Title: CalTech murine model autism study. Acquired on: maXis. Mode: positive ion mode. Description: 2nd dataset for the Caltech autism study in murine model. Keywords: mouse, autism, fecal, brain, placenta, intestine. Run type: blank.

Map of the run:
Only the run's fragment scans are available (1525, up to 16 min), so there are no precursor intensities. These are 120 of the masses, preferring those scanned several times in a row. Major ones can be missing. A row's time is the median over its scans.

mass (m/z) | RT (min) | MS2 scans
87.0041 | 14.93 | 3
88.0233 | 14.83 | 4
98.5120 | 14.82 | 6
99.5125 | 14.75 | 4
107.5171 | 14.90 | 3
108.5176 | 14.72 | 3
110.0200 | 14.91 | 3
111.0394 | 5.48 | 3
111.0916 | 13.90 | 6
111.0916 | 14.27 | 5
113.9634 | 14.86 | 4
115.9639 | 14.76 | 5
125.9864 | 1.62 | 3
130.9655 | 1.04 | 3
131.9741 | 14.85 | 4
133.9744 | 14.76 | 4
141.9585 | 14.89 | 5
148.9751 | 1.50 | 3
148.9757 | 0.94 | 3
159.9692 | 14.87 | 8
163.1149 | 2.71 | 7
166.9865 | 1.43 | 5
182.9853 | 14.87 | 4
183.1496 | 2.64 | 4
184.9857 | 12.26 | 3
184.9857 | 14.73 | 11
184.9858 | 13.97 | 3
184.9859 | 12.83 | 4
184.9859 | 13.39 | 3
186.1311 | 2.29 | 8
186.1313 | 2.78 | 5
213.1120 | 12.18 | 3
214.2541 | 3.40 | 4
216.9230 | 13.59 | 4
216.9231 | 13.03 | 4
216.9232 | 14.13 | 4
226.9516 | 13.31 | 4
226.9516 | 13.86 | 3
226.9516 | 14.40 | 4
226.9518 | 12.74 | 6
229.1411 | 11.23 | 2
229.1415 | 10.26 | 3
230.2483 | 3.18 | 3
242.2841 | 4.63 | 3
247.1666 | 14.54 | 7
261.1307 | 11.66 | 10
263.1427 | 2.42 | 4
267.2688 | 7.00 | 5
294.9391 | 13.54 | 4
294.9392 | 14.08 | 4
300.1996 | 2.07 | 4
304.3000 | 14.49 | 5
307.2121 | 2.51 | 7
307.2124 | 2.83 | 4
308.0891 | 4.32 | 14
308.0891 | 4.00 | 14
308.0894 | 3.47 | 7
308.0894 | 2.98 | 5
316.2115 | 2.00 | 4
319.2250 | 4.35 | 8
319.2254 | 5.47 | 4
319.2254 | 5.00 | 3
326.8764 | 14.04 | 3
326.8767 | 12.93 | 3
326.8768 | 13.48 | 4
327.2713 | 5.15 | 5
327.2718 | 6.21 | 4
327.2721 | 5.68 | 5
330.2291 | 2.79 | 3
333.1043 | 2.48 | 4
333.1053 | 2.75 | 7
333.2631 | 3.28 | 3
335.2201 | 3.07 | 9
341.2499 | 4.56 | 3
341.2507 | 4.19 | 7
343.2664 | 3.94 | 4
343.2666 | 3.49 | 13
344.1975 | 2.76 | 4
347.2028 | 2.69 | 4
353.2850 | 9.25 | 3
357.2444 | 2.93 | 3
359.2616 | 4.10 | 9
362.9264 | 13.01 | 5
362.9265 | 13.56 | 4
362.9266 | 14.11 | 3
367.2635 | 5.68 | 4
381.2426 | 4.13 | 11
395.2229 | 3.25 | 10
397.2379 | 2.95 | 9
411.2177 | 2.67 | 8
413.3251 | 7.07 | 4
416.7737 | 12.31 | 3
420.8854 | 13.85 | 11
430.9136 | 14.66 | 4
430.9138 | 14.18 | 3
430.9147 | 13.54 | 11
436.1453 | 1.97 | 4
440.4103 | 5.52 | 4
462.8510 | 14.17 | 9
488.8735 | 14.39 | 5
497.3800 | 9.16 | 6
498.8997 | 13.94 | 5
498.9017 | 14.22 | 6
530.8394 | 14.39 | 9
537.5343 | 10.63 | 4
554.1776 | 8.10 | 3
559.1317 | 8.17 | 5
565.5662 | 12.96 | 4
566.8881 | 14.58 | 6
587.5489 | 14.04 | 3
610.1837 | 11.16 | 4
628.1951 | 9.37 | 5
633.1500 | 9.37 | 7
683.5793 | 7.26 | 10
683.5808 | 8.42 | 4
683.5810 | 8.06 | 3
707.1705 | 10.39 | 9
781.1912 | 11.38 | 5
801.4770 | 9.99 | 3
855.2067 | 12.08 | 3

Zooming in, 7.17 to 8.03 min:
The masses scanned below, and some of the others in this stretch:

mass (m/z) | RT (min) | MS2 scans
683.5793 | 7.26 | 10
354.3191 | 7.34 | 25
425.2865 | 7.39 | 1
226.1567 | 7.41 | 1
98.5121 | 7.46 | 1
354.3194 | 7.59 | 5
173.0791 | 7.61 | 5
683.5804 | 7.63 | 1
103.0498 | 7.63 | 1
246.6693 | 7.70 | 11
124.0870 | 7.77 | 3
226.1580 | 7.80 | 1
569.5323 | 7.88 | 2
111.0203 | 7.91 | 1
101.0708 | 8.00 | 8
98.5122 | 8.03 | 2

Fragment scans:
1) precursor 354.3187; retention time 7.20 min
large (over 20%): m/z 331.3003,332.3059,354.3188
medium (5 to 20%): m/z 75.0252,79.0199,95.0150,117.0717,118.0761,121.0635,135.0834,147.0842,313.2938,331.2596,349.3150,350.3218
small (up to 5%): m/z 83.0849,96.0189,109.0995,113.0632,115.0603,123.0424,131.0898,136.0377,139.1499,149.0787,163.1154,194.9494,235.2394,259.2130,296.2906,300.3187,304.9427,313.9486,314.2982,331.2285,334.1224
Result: Fragments with one fitting formula: 83.0849 C6H11+.

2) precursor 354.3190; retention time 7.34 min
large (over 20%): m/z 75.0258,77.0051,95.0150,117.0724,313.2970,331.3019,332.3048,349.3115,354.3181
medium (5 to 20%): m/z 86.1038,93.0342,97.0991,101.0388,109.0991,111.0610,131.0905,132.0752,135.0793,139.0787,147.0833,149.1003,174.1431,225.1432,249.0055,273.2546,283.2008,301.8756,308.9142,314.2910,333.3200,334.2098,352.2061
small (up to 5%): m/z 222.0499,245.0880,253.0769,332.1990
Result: Fragments with one fitting formula: 101.0388 C8H5+, 93.0342 C6H5O+.

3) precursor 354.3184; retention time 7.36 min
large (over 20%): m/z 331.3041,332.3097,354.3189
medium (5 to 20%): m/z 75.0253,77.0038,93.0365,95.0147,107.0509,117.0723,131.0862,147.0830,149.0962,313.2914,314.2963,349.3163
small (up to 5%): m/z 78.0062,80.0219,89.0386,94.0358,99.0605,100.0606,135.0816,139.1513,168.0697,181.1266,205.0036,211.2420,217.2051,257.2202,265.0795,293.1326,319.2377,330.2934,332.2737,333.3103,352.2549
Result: Fragments with one fitting formula: 131.0862 C10H11+, 89.0386 C7H5+.

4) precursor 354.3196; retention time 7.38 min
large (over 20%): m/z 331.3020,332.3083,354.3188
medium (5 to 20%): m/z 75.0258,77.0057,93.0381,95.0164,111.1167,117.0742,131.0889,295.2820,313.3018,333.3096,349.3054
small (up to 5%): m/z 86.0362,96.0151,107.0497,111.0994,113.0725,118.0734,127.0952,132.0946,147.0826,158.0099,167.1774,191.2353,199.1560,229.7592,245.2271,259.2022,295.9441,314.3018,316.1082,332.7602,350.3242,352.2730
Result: Fragments with one fitting formula: 111.1167 C8H15+, 107.0497 C7H7O+.

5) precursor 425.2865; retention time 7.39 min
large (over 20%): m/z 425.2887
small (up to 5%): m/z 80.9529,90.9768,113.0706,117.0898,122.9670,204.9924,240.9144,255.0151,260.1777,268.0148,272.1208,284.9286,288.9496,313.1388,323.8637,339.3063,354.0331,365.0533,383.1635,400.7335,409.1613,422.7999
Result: Best ion formula, uncertain: C22H42NaO6+. This ion alone may not settle the call.

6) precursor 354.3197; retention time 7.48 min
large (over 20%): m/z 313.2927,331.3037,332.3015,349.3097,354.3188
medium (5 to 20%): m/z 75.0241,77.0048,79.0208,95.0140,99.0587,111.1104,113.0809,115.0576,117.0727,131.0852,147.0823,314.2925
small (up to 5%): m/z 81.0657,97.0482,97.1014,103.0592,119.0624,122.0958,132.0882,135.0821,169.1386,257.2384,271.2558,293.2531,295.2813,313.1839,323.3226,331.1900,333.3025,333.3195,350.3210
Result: Fragments with one fitting formula: 131.0852 C10H11+, 113.0809 C4H9N4+, 97.1014 C7H13+.

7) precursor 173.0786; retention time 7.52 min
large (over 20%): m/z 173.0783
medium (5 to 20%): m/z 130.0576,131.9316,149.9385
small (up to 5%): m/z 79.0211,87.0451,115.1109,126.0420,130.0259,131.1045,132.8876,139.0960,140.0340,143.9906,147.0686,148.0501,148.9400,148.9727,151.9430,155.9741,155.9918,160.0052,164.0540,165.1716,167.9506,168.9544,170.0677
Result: Unknown.

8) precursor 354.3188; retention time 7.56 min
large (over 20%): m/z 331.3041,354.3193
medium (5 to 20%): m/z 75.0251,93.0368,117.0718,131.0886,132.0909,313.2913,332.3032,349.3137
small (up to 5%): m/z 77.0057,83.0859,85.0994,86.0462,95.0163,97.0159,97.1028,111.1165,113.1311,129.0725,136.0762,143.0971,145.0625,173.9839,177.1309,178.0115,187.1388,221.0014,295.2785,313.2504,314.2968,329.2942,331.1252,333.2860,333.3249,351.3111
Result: Fragments with one fitting formula: 111.1165 C8H15+, 83.0859 C6H11+.

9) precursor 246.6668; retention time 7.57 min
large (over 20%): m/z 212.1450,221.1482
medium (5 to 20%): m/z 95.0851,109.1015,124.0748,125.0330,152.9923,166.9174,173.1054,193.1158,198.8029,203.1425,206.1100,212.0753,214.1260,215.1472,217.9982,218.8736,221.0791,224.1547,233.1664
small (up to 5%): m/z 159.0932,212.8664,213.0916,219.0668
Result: No confident match or formula.

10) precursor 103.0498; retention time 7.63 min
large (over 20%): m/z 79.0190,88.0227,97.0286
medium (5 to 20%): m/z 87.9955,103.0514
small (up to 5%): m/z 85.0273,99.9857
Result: Best ion formula, uncertain: C3H7N2O2+. A better scan would help confirm this. Much of the strong signal is not assigned to this ion.

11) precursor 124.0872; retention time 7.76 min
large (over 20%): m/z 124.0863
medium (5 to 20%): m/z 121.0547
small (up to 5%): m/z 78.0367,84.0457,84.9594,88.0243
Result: Best ion formula, uncertain: C6H10N3+. A better scan would help confirm this.

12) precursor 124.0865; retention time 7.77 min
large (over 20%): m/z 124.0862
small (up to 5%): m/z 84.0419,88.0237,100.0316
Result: Best ion formula, uncertain: C6H10N3+. A better scan would help confirm this.

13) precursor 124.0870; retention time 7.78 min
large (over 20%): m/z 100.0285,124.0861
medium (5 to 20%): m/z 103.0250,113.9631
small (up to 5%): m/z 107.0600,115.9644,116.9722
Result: Best ion formula, uncertain: C6H10N3+. A better scan would help confirm this.

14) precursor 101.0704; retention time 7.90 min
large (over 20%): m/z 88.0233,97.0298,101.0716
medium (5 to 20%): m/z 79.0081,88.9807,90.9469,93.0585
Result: Likely formula C4H8N2O ([M+H]+, ion C4H9N2O+). Much of the strong signal is not assigned to this ion.

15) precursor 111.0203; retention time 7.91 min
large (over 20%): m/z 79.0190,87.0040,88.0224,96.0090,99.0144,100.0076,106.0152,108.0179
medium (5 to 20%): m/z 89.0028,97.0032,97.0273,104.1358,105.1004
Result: Fragments with one fitting formula: 96.0090 C4H2NO2+.

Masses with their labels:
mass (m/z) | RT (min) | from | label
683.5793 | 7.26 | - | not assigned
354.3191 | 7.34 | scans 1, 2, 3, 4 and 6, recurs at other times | not assigned (perhaps background, or a peak's tail)
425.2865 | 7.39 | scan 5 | tentatively C22H42NaO6+
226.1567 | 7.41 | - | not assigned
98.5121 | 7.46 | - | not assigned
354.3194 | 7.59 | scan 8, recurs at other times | not assigned (perhaps background, or a peak's tail)
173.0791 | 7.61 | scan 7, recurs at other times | not assigned (perhaps background, or a peak's tail)
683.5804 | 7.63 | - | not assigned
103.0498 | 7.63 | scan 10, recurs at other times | tentatively C3H7N2O2+ (the spectrum may be mixed) (perhaps background, or a peak's tail)
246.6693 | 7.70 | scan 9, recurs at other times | not assigned (perhaps background, or a peak's tail)
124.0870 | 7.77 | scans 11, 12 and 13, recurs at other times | tentatively C6H10N3+ (perhaps background, or a peak's tail)
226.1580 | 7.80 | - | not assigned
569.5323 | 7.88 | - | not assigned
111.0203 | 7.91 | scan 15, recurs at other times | not assigned (perhaps background, or a peak's tail)
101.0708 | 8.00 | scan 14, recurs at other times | probably C4H8N2O [M+H]+ (the spectrum may be mixed) (perhaps background, or a peak's tail)
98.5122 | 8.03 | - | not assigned